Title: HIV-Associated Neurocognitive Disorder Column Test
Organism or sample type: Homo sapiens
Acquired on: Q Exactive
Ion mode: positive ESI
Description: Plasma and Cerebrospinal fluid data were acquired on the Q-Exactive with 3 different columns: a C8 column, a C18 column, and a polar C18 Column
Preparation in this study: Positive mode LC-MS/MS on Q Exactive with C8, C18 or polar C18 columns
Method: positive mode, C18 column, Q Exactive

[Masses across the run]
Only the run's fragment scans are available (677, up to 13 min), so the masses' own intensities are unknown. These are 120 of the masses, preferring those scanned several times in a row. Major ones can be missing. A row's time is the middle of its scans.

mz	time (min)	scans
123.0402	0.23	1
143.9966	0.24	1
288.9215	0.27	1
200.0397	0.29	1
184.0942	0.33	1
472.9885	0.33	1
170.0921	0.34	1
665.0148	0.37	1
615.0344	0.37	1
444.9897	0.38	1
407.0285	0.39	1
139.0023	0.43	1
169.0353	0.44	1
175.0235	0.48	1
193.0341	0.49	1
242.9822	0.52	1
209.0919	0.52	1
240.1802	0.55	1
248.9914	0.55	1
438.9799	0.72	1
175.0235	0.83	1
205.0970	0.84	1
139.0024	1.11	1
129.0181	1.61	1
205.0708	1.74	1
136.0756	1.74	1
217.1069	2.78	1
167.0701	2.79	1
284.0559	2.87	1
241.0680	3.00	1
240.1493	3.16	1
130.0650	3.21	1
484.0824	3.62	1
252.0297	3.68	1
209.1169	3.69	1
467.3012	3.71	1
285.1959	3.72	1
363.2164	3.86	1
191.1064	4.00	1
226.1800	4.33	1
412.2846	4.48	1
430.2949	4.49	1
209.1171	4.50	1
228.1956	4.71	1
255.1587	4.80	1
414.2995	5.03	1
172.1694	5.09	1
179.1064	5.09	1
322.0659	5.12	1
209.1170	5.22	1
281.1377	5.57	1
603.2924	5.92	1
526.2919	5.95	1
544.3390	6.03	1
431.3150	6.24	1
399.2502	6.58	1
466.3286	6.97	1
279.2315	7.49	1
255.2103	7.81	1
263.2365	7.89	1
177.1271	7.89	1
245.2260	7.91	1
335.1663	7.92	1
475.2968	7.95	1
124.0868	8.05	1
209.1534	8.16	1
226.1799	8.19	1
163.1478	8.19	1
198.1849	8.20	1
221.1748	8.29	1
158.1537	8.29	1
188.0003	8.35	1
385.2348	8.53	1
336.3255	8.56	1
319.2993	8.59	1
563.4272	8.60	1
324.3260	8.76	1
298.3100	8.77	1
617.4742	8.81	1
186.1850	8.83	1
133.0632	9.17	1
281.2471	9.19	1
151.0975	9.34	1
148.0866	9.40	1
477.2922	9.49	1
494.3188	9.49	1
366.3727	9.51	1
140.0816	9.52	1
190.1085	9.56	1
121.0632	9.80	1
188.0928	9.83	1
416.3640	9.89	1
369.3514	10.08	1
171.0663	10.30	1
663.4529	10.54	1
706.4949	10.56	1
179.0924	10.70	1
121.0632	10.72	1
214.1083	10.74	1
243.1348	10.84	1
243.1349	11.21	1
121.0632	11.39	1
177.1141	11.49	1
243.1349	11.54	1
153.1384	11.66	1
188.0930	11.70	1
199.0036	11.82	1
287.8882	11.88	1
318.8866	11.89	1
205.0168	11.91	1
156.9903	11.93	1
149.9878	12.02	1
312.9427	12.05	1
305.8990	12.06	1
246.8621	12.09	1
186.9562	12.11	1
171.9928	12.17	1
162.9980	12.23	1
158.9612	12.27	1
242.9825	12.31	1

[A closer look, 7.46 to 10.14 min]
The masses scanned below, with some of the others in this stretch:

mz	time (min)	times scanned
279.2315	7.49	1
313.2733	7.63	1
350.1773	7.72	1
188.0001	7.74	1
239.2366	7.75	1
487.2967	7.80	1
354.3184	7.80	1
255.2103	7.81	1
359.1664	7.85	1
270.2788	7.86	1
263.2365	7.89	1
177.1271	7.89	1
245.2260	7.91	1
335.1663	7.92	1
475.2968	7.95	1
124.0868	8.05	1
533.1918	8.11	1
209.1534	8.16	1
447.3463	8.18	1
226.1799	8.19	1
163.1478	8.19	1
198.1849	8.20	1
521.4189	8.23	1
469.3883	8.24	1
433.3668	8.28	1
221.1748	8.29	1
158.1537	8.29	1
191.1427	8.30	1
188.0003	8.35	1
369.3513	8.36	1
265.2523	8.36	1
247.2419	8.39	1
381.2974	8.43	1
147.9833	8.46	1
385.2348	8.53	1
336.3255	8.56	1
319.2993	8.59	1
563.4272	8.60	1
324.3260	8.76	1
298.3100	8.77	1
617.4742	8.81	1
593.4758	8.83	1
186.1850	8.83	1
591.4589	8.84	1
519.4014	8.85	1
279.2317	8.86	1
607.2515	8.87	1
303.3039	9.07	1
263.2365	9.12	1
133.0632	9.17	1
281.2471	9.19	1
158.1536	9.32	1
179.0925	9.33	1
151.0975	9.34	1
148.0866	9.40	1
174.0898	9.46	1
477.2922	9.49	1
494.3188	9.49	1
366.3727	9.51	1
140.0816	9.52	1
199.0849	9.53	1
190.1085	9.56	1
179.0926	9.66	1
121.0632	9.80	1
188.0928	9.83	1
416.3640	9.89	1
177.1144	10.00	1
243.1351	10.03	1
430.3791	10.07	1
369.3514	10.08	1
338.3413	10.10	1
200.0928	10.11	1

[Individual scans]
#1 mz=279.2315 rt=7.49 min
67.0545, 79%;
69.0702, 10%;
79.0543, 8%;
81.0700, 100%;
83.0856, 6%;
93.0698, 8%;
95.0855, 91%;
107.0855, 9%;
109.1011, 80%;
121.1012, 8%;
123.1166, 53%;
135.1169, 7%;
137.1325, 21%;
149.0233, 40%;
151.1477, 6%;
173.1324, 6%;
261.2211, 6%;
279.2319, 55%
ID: Ion formula C18H31O2+; adduct and structure open. Estimated probability 1.00.
Peak assignments: m/z 67.0545 C5H7+; m/z 69.0702 C5H9+; m/z 79.0543 C6H7+; m/z 81.0700 C6H9+; m/z 83.0856 C6H11+; m/z 93.0698 C7H9+; m/z 95.0855 C7H11+; m/z 107.0855 C8H11+; m/z 109.1011 C8H13+; m/z 121.1012 C9H13+; m/z 123.1166 C9H15+; m/z 135.1169 C10H15+; m/z 137.1325 C10H17+; m/z 151.1477 C11H19+; m/z 261.2211 C18H29O+ (H2O lost); m/z 279.2319 C18H31O2+ precursor

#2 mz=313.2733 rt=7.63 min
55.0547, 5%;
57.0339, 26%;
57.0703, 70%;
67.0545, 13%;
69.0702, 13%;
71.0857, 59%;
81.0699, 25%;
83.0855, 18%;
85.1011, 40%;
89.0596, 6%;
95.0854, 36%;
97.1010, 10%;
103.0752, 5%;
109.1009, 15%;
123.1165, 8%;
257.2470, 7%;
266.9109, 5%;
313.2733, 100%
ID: Ion formula C19H37O3+; adduct and structure open. Estimated probability 1.00.
Peak assignments: m/z 55.0547 C4H7+; m/z 57.0339 C3H5O+; m/z 57.0703 C4H9+; m/z 67.0545 C5H7+; m/z 69.0702 C5H9+; m/z 71.0857 C5H11+; m/z 81.0699 C6H9+; m/z 83.0855 C6H11+; m/z 85.1011 C6H13+; m/z 95.0854 C7H11+; m/z 97.1010 C7H13+; m/z 103.0752 C5H11O2+; m/z 109.1009 C8H13+; m/z 123.1165 C9H15+; m/z 257.2470 C16H33O2+ (C3H4O lost); m/z 313.2733 C19H37O3+ precursor

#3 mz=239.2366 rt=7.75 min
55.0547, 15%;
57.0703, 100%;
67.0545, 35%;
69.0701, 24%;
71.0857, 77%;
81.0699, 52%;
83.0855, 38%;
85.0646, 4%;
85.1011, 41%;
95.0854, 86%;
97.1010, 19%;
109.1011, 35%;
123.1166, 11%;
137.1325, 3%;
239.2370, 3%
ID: Ion formula C16H31O+; adduct and structure open. Estimated probability 1.00. Likely class: Fatty Acyls.
Peak assignments: m/z 55.0547 C4H7+; m/z 57.0703 C4H9+; m/z 67.0545 C5H7+; m/z 69.0701 C5H9+; m/z 71.0857 C5H11+; m/z 81.0699 C6H9+; m/z 83.0855 C6H11+; m/z 85.1011 C6H13+; m/z 95.0854 C7H11+; m/z 97.1010 C7H13+; m/z 109.1011 C8H13+; m/z 123.1166 C9H15+; m/z 239.2370 C16H31O+ precursor

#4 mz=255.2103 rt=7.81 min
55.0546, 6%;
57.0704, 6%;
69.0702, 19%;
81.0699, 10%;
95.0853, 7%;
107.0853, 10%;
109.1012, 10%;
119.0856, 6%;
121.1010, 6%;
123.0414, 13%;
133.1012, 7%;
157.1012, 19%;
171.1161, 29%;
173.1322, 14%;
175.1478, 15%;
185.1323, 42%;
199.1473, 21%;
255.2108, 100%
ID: Ion formula C19H27+; adduct and structure open. Estimated probability 0.99.
Peak assignments: m/z 55.0546 C4H7+; m/z 57.0704 C4H9+; m/z 69.0702 C5H9+; m/z 81.0699 C6H9+; m/z 95.0853 C7H11+; m/z 107.0853 C8H11+; m/z 109.1012 C8H13+; m/z 119.0856 C9H11+; m/z 121.1010 C9H13+; m/z 133.1012 C10H13+; m/z 157.1012 C12H13+ (C7H14 lost); m/z 171.1161 C13H15+ (C6H12 lost); m/z 173.1322 C13H17+ (C6H10 lost); m/z 175.1478 C13H19+ (C6H8 lost); m/z 185.1323 C14H17+ (C5H10 lost); m/z 199.1473 C15H19+ (C4H8 lost); m/z 255.2108 C19H27+ precursor

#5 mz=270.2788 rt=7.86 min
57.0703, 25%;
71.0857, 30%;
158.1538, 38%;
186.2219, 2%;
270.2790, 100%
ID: C17H36NO+; most likely C17H35NO as [M+H]+. No structure assigned. Estimated probability 0.97.
Peak assignments: m/z 57.0703 C4H9+; m/z 71.0857 C5H11+; m/z 158.1538 C9H20NO+; m/z 186.2219 C12H28N+ (C5H8O lost); m/z 270.2790 C17H36NO+ precursor
Candidates for C17H35NO [M+H]+, with the chance of each: N,N-bis(2-ethylhexyl)formamide, CCCCC(CC)CN(C=O)CC(CC)CCCC 0.28; N,N-dioctylformamide, CCCCCCCCN(C=O)CCCCCCCC 0.06; N-octylnonanamide, CCCCCCCCNC(=O)CCCCCCCC 0.04; something else 0.62

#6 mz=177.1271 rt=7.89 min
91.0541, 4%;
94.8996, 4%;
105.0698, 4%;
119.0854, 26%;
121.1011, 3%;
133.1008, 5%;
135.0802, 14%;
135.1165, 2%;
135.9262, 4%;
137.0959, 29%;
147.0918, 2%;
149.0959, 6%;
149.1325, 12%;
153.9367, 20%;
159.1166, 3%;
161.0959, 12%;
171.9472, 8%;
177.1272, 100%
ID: Ion formula C12H17O+; adduct and structure open. Estimated probability 0.98.
Peak assignments: m/z 91.0541 C7H7+ (C5H10O lost); m/z 105.0698 C8H9+ (C4H8O lost); m/z 119.0854 C9H11+ (C3H6O lost); m/z 121.1011 C9H13+ (C3H4O lost); m/z 133.1008 C10H13+ (C2H4O lost); m/z 135.0802 C9H11O+ (C3H6 lost); m/z 135.1165 C10H15+ (C2H2O lost); m/z 137.0959 C9H13O+ (C3H4 lost); m/z 149.0959 C10H13O+ (C2H4 lost); m/z 149.1325 C11H17+ (CO lost); m/z 159.1166 C12H15+ (H2O lost); m/z 161.0959 C11H13O+ (CH4 lost); m/z 177.1272 C12H17O+ precursor

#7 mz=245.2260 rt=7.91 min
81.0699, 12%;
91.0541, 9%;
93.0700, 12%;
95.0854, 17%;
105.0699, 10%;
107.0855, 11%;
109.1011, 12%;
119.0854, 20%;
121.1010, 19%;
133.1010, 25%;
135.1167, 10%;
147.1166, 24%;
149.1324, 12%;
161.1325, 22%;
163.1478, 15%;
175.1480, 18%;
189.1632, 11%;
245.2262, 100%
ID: Ion formula C18H29+; adduct and structure open. Estimated probability 1.00.
Peak assignments: m/z 81.0699 C6H9+; m/z 91.0541 C7H7+; m/z 93.0700 C7H9+; m/z 95.0854 C7H11+; m/z 105.0699 C8H9+; m/z 107.0855 C8H11+; m/z 109.1011 C8H13+; m/z 119.0854 C9H11+; m/z 121.1010 C9H13+; m/z 133.1010 C10H13+; m/z 135.1167 C10H15+; m/z 147.1166 C11H15+ (C7H14 lost); m/z 149.1324 C11H17+ (C7H12 lost); m/z 161.1325 C12H17+ (C6H12 lost); m/z 163.1478 C12H19+ (C6H10 lost); m/z 175.1480 C13H19+ (C5H10 lost); m/z 189.1632 C14H21+ (C4H8 lost); m/z 245.2262 C18H29+ precursor

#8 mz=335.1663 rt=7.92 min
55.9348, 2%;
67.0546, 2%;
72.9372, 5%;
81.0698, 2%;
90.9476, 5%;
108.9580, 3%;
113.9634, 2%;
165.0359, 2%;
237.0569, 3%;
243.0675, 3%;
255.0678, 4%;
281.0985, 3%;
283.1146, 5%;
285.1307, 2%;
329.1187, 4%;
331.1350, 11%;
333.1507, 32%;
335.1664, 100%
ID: By mass alone: 81.0698 C6H9+, 67.0546 C5H7+. No formula scored well. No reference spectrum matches.

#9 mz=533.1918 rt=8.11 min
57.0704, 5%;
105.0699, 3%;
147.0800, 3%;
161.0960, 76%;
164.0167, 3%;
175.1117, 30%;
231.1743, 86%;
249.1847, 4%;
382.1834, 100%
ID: Formula candidates: C30H33N2O3S2+, score 0.09. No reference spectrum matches.

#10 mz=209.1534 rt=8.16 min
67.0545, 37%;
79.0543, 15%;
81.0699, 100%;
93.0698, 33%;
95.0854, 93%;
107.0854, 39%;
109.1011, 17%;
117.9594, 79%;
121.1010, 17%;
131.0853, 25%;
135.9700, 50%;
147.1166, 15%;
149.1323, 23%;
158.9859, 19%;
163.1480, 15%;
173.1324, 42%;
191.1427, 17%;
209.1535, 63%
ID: Ion formula C13H21O2+; adduct and structure open. Estimated probability 1.00.
Peak assignments: m/z 67.0545 C5H7+; m/z 79.0543 C6H7+; m/z 81.0699 C6H9+; m/z 93.0698 C7H9+; m/z 95.0854 C7H11+; m/z 107.0854 C8H11+; m/z 109.1011 C8H13+; m/z 121.1010 C9H13+ (C4H8O2 lost); m/z 131.0853 C10H11+; m/z 147.1166 C11H15+ (C2H6O2 lost); m/z 149.1323 C11H17+ (C2H4O2 lost); m/z 163.1480 C12H19+ (CH2O2 lost); m/z 173.1324 C13H17+ (2 H2O lost); m/z 191.1427 C13H19O+ (H2O lost); m/z 209.1535 C13H21O2+ precursor

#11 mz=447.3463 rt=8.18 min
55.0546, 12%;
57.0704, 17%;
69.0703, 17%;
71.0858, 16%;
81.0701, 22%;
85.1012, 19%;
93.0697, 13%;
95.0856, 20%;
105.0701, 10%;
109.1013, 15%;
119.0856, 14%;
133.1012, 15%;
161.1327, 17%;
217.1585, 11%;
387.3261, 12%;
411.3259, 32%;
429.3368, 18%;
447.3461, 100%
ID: Ion formula C28H47O4+; adduct and structure open. Estimated probability 0.97.
Peak assignments: m/z 55.0546 C4H7+; m/z 57.0704 C4H9+; m/z 69.0703 C5H9+; m/z 71.0858 C5H11+; m/z 81.0701 C6H9+; m/z 85.1012 C6H13+; m/z 93.0697 C7H9+; m/z 95.0856 C7H11+; m/z 105.0701 C8H9+; m/z 109.1013 C8H13+; m/z 119.0856 C9H11+; m/z 133.1012 C10H13+; m/z 161.1327 C12H17+; m/z 217.1585 C15H21O+; m/z 387.3261 C26H43O2+ (C2H4O2 lost); m/z 411.3259 C28H43O2+ (2 H2O lost); m/z 429.3368 C28H45O3+ (H2O lost); m/z 447.3461 C28H47O4+ precursor

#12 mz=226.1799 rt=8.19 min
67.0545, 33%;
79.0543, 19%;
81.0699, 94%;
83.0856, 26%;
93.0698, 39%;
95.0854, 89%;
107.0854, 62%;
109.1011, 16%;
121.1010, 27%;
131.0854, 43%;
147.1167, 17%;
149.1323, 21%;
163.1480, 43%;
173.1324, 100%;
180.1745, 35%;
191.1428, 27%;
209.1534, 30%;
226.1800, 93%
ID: Ion formula C13H24NO2+; adduct and structure open. Estimated probability 1.00.
Peak assignments: m/z 67.0545 C5H7+; m/z 79.0543 C6H7+; m/z 81.0699 C6H9+; m/z 83.0856 C6H11+; m/z 93.0698 C7H9+; m/z 95.0854 C7H11+; m/z 107.0854 C8H11+; m/z 109.1011 C8H13+; m/z 121.1010 C9H13+; m/z 131.0854 C10H11+; m/z 147.1167 C11H15+; m/z 149.1323 C11H17+ (C2H7NO2 lost); m/z 163.1480 C12H19+ (CH5NO2 lost); m/z 173.1324 C13H17+ (2 H2O + NH3 lost); m/z 180.1745 C12H22N+ (CH2O2 lost); m/z 191.1428 C13H19O+ (H2O + NH3 lost); m/z 209.1534 C13H21O2+ (NH3 lost); m/z 226.1800 C13H24NO2+ precursor

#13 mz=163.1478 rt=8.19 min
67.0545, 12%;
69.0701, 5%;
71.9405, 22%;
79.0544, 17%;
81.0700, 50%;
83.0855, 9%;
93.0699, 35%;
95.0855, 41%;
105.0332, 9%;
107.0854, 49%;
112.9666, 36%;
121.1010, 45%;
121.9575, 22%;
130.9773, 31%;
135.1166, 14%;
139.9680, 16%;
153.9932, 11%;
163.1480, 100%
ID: Ion formula C12H19+; adduct and structure open. Estimated probability 1.00.
Peak assignments: m/z 67.0545 C5H7+ (C7H12 lost); m/z 69.0701 C5H9+ (C7H10 lost); m/z 79.0544 C6H7+ (C6H12 lost); m/z 81.0700 C6H9+ (C6H10 lost); m/z 83.0855 C6H11+ (C6H8 lost); m/z 93.0699 C7H9+ (C5H10 lost); m/z 95.0855 C7H11+ (C5H8 lost); m/z 107.0854 C8H11+ (C4H8 lost); m/z 121.1010 C9H13+ (C3H6 lost); m/z 135.1166 C10H15+ (C2H4 lost); m/z 163.1480 C12H19+ precursor

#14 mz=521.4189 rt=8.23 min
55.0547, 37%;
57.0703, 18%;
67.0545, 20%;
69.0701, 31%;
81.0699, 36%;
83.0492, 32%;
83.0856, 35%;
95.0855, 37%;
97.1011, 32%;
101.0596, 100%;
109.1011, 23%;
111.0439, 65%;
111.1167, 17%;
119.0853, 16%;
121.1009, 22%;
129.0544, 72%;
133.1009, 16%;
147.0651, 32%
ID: C32H57O5+; most likely C32H56O5 as [M+H]+. No structure assigned. Estimated probability 0.70.
Peak assignments: m/z 55.0547 C4H7+; m/z 57.0703 C4H9+; m/z 67.0545 C5H7+; m/z 69.0701 C5H9+; m/z 81.0699 C6H9+; m/z 83.0492 C5H7O+; m/z 83.0856 C6H11+; m/z 95.0855 C7H11+; m/z 97.1011 C7H13+; m/z 101.0596 C5H9O2+; m/z 109.1011 C8H13+; m/z 111.0439 C6H7O2+; m/z 111.1167 C8H15+; m/z 119.0853 C9H11+; m/z 121.1009 C9H13+; m/z 129.0544 C6H9O3+; m/z 133.1009 C10H13+; m/z 147.0651 C6H11O4+

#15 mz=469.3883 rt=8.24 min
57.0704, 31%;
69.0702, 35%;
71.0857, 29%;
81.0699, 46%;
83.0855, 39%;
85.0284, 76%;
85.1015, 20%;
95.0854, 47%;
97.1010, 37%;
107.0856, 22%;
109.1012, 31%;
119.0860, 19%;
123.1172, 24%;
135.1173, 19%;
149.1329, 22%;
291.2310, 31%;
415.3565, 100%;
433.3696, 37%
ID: Mass differences fit 3 H2O to 415.3565. Formula candidates: C28H53O5+, score 0.69. Top candidate: [M+H]+ of C28H52O5. Assuming C28H53O5+: assigned product ions: 415.3565 C28H47O2+, 149.1329 C11H17+, 135.1173 C10H15+, 123.1172 C9H15+, 119.0860 C9H11+, 109.1012 C8H13+, 107.0856 C8H11+, 97.1010 C7H13+, 95.0854 C7H11+, 85.1015 C6H13+, 85.0284 C4H5O2+, 83.0855 C6H11+, 81.0699 C6H9+, 71.0857 C5H11+, 69.0702 C5H9+, 57.0704 C4H9+. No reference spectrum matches.

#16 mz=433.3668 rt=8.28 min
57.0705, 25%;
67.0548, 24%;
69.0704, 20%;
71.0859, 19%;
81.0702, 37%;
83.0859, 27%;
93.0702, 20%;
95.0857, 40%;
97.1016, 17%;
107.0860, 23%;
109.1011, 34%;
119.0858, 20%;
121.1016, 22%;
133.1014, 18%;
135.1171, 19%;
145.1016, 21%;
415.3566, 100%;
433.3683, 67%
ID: Ion formula C28H49O3+; adduct and structure open. Estimated probability 0.99.
Peak assignments: m/z 57.0705 C4H9+; m/z 67.0548 C5H7+; m/z 69.0704 C5H9+; m/z 71.0859 C5H11+; m/z 81.0702 C6H9+; m/z 83.0859 C6H11+; m/z 93.0702 C7H9+; m/z 95.0857 C7H11+; m/z 97.1016 C7H13+; m/z 107.0860 C8H11+; m/z 109.1011 C8H13+; m/z 119.0858 C9H11+; m/z 121.1016 C9H13+; m/z 133.1014 C10H13+; m/z 135.1171 C10H15+; m/z 145.1016 C11H13+; m/z 415.3566 C28H47O2+ (H2O lost); m/z 433.3683 C28H49O3+ precursor

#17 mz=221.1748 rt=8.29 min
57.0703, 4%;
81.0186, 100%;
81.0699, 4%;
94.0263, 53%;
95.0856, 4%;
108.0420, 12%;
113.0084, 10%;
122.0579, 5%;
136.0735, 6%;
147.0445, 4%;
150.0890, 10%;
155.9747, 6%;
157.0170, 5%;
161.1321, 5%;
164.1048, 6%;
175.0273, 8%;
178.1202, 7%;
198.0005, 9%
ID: Formula candidates: C11H25O4+, score 0.53. Top candidate: [M+H]+ of C11H24O4. Assuming C11H25O4+: assigned product ions: 95.0856 C7H11+, 57.0703 C4H9+. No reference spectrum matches.

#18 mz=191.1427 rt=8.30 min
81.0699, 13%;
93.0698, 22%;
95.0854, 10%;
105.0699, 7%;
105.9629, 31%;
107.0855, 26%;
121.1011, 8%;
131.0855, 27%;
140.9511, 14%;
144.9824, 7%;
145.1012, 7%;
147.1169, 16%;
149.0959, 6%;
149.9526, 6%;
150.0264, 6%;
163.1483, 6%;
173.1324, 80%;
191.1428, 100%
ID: Ion formula C13H19O+; adduct and structure open. Estimated probability 1.00.
Peak assignments: m/z 81.0699 C6H9+; m/z 93.0698 C7H9+ (C6H10O lost); m/z 95.0854 C7H11+ (C6H8O lost); m/z 105.0699 C8H9+ (C5H10O lost); m/z 107.0855 C8H11+ (C5H8O lost); m/z 121.1011 C9H13+ (C4H6O lost); m/z 131.0855 C10H11+ (C3H8O lost); m/z 145.1012 C11H13+ (C2H6O lost); m/z 147.1169 C11H15+ (C2H4O lost); m/z 149.0959 C10H13O+ (C3H6 lost); m/z 163.1483 C12H19+ (CO lost); m/z 173.1324 C13H17+ (H2O lost); m/z 191.1428 C13H19O+ precursor

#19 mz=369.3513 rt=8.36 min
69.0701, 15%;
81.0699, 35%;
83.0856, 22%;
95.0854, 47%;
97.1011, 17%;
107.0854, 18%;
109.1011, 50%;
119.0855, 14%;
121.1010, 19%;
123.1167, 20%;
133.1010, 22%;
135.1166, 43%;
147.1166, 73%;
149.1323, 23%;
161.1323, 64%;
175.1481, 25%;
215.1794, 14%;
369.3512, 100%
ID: Ion formula C27H45+; adduct and structure open. Estimated probability 1.00.
Peak assignments: m/z 69.0701 C5H9+; m/z 81.0699 C6H9+; m/z 83.0856 C6H11+; m/z 95.0854 C7H11+; m/z 97.1011 C7H13+; m/z 107.0854 C8H11+; m/z 109.1011 C8H13+; m/z 119.0855 C9H11+; m/z 121.1010 C9H13+; m/z 123.1167 C9H15+; m/z 133.1010 C10H13+; m/z 135.1166 C10H15+; m/z 147.1166 C11H15+; m/z 149.1323 C11H17+; m/z 161.1323 C12H17+; m/z 175.1481 C13H19+; m/z 215.1794 C16H23+; m/z 369.3512 C27H45+ precursor

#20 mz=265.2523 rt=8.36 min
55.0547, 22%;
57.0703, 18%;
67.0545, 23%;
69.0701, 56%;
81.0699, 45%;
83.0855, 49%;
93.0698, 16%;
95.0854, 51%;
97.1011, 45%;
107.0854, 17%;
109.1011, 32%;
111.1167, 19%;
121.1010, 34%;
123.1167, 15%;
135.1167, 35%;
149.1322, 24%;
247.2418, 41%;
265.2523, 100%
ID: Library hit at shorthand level: FA 18:1 | C18H34O2 | [M+H-H2O]+. Double-bond position and branching are not determined.
Peak assignments: m/z 55.0547 C4H7+; m/z 57.0703 C4H9+; m/z 67.0545 C5H7+; m/z 69.0701 C5H9+; m/z 81.0699 C6H9+; m/z 83.0855 C6H11+; m/z 93.0698 C7H9+; m/z 95.0854 C7H11+; m/z 97.1011 C7H13+; m/z 107.0854 C8H11+; m/z 109.1011 C8H13+; m/z 111.1167 C8H15+; m/z 121.1010 C9H13+; m/z 123.1167 C9H15+; m/z 135.1167 C10H15+; m/z 149.1322 C11H17+; m/z 247.2418 C18H31+ (H2O lost); m/z 265.2523 C18H33O+ precursor

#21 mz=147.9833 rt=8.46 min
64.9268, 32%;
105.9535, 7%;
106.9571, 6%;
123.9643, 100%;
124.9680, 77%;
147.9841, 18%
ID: Likely inorganic or metal-containing ion. Estimated probability 0.80.

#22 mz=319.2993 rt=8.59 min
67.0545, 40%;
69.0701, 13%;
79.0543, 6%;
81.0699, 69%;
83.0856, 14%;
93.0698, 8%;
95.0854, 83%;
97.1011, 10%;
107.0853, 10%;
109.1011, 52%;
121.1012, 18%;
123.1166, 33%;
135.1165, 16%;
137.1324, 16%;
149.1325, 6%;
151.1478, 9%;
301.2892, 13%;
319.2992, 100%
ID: Ion formula C22H39O+; adduct and structure open. Estimated probability 1.00.
Peak assignments: m/z 67.0545 C5H7+; m/z 69.0701 C5H9+; m/z 79.0543 C6H7+; m/z 81.0699 C6H9+; m/z 83.0856 C6H11+; m/z 93.0698 C7H9+; m/z 95.0854 C7H11+; m/z 97.1011 C7H13+; m/z 107.0853 C8H11+; m/z 109.1011 C8H13+; m/z 121.1012 C9H13+; m/z 123.1166 C9H15+; m/z 135.1165 C10H15+; m/z 137.1324 C10H17+; m/z 149.1325 C11H17+; m/z 151.1478 C11H19+; m/z 301.2892 C22H37+ (H2O lost); m/z 319.2992 C22H39O+ precursor

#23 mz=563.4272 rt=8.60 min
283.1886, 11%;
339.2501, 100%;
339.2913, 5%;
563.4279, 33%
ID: Tentative composition C32H60NaO6+. Estimated probability 0.59.
Peak assignments: m/z 283.1886 C14H28NaO4+; m/z 339.2501 C18H36NaO4+; m/z 563.4279 C32H60NaO6+ precursor

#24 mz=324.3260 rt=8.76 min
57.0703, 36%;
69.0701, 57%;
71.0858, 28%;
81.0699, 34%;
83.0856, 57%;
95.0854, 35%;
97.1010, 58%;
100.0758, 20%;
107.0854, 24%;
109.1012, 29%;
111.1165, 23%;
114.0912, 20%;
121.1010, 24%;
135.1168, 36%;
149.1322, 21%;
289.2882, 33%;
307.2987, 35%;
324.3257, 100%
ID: Likely the lipid FA 21:1 amide (C21H41NO, [M+H]+). Estimated probability 0.75.
Peak assignments: m/z 57.0703 C4H9+; m/z 69.0701 C5H9+; m/z 71.0858 C5H11+; m/z 81.0699 C6H9+; m/z 83.0856 C6H11+; m/z 95.0854 C7H11+; m/z 97.1010 C7H13+; m/z 100.0758 C5H10NO+; m/z 107.0854 C8H11+; m/z 109.1012 C8H13+; m/z 111.1165 C8H15+; m/z 114.0912 C6H12NO+; m/z 121.1010 C9H13+; m/z 135.1168 C10H15+; m/z 149.1322 C11H17+; m/z 289.2882 C21H37+ (H2O + NH3 lost); m/z 307.2987 C21H39O+ (NH3 lost); m/z 324.3257 C21H42NO+ precursor

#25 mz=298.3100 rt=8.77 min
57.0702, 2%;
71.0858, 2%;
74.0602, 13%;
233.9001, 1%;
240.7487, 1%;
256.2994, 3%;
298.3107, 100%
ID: C19H40NO+; most likely C19H39NO as [M+H]+. No structure assigned. Estimated probability 0.97.
Peak assignments: m/z 57.0702 C4H9+; m/z 71.0858 C5H11+; m/z 74.0602 C3H8NO+; m/z 256.2994 C17H38N+ (C2H2O lost); m/z 298.3107 C19H40NO+ precursor
Candidates for C19H39NO [M+H]+, with the chance of each: N-hexadecyl-N-methylacetamide, CCCCCCCCCCCCCCCCN(C)C(C)=O 0.18; something else 0.82

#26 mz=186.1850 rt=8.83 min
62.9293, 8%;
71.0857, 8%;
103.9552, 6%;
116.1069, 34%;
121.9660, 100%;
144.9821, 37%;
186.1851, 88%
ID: Tentative composition C11H24NO+. This spectrum alone may not be enough to confirm it. Some main peaks are unassigned, so the spectrum may be mixed.

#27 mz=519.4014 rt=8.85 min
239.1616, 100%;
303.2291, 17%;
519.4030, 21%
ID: Formula candidates: C30H56NaO5+, score 0.14. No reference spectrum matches.

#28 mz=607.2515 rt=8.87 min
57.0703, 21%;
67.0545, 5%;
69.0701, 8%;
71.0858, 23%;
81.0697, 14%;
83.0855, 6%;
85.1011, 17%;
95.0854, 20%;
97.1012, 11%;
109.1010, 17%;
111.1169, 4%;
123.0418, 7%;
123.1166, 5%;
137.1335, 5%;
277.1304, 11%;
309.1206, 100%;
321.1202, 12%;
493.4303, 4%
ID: By mass alone: 123.1166 C9H15+, 109.1010 C8H13+, 97.1012 C7H13+, 95.0854 C7H11+, 85.1011 C6H13+, 83.0855 C6H11+, 81.0697 C6H9+, 71.0858 C5H11+, 69.0701 C5H9+, 67.0545 C5H7+, 57.0703 C4H9+. No formula scored well. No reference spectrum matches.

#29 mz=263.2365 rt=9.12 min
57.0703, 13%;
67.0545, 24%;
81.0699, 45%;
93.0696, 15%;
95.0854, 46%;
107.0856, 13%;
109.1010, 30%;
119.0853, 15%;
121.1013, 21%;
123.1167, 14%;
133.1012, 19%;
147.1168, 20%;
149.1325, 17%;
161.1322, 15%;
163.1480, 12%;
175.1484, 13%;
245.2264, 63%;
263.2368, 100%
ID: Ion formula C18H31O+; adduct and structure open. Estimated probability 1.00. Likely class: Fatty Acyls.
Peak assignments: m/z 57.0703 C4H9+; m/z 67.0545 C5H7+; m/z 81.0699 C6H9+; m/z 93.0696 C7H9+; m/z 95.0854 C7H11+; m/z 107.0856 C8H11+; m/z 109.1010 C8H13+; m/z 119.0853 C9H11+; m/z 121.1013 C9H13+; m/z 123.1167 C9H15+; m/z 133.1012 C10H13+; m/z 147.1168 C11H15+; m/z 149.1325 C11H17+; m/z 161.1322 C12H17+; m/z 163.1480 C12H19+; m/z 175.1484 C13H19+ (C5H12O lost); m/z 245.2264 C18H29+ (H2O lost); m/z 263.2368 C18H31O+ precursor

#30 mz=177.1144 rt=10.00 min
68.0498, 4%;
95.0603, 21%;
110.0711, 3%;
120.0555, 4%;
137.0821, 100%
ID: By mass alone: 137.0821 C6H9N4+, 95.0603 C5H7N2+. No formula scored well. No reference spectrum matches.

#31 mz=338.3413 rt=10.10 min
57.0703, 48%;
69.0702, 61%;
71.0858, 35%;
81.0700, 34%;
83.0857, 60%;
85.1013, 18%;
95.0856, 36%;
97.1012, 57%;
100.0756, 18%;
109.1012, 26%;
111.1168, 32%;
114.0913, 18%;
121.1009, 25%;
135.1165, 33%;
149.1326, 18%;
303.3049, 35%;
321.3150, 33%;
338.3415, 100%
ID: C22H44NO+; most likely C22H43NO as [M+H]+. No structure assigned. Estimated probability 0.94. Likely class: Fatty Acyls.
Peak assignments: m/z 57.0703 C4H9+; m/z 69.0702 C5H9+; m/z 71.0858 C5H11+; m/z 81.0700 C6H9+; m/z 83.0857 C6H11+; m/z 85.1013 C6H13+; m/z 95.0856 C7H11+; m/z 97.1012 C7H13+; m/z 100.0756 C5H10NO+; m/z 109.1012 C8H13+; m/z 111.1168 C8H15+; m/z 114.0913 C6H12NO+; m/z 121.1009 C9H13+; m/z 135.1165 C10H15+; m/z 149.1326 C11H17+; m/z 303.3049 C22H39+ (H2O + NH3 lost); m/z 321.3150 C22H41O+ (NH3 lost); m/z 338.3415 C22H44NO+ precursor

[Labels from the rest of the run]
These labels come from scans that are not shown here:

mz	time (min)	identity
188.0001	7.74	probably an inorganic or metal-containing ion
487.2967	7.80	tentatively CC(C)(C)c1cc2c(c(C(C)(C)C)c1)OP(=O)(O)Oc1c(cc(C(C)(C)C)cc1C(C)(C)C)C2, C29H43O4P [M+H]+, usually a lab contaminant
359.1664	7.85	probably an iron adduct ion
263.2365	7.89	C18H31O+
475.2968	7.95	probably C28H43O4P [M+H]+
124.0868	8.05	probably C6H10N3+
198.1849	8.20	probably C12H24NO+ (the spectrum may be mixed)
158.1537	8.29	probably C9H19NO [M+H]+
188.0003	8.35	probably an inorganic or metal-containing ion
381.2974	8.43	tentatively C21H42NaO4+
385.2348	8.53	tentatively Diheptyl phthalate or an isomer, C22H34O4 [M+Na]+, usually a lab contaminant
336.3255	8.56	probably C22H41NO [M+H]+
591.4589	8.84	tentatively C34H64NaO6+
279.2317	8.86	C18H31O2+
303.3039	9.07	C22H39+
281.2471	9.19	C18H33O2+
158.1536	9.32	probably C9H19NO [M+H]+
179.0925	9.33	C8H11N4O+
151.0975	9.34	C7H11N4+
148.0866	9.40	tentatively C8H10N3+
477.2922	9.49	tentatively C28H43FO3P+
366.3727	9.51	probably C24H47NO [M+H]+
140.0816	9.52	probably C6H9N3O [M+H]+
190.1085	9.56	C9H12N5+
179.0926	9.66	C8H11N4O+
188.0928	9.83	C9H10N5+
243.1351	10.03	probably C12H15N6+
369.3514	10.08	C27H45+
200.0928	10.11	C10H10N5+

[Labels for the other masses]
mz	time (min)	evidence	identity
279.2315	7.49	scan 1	C18H31O2+
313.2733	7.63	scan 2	C19H37O3+
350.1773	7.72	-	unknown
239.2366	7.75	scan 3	C16H31O+
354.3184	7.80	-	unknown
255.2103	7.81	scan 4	C19H27+
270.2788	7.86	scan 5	probably C17H35NO [M+H]+
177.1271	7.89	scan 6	C12H17O+
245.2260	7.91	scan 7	C18H29+
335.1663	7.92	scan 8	unknown
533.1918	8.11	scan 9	unknown
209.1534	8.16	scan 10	C13H21O2+
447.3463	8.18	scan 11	C28H47O4+
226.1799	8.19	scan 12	C13H24NO2+
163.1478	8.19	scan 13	C12H19+
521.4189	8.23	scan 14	probably C32H56O5 [M+H]+
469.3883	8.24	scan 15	unknown
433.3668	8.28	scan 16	C28H49O3+
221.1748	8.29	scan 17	unknown
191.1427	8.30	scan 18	C13H19O+
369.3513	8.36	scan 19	C27H45+
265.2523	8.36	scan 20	putatively FA 18:1, C18H34O2 [M+H-H2O]+
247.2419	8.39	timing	probably [M+H-2H2O]+ of the molecule that gives 265.2523 (putatively FA 18:1)
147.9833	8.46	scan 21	probably an inorganic or metal-containing ion
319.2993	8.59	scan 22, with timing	probably [M+H-NH3]+ of the molecule that gives 336.3255 (C22H41NO)
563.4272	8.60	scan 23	tentatively C32H60NaO6+
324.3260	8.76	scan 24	likely FA 21:1 amide, C21H41NO [M+H]+
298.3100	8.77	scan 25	probably C19H39NO [M+H]+
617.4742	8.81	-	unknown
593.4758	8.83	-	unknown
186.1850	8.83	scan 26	tentatively C11H24NO+ (the spectrum may be mixed)
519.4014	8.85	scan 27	unknown
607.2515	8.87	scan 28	unknown
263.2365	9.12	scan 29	C18H31O+
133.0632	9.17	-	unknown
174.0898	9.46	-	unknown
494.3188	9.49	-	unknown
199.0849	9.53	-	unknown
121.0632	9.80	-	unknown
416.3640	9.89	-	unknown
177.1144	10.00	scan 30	unknown
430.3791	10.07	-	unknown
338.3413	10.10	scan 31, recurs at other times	probably C22H43NO [M+H]+ (perhaps background, or a peak's tail)

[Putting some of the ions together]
- At 8.36 min, 2 masses probably come from one molecule, putatively FA 18:1 (C18H34O2): 265.2523 [M+H-H2O]+ and 247.2419 [M+H-2H2O]+.
- At 8.56 min, 2 masses probably come from one molecule, C22H41NO: 336.3255 [M+H]+ and 319.2993 [M+H-NH3]+.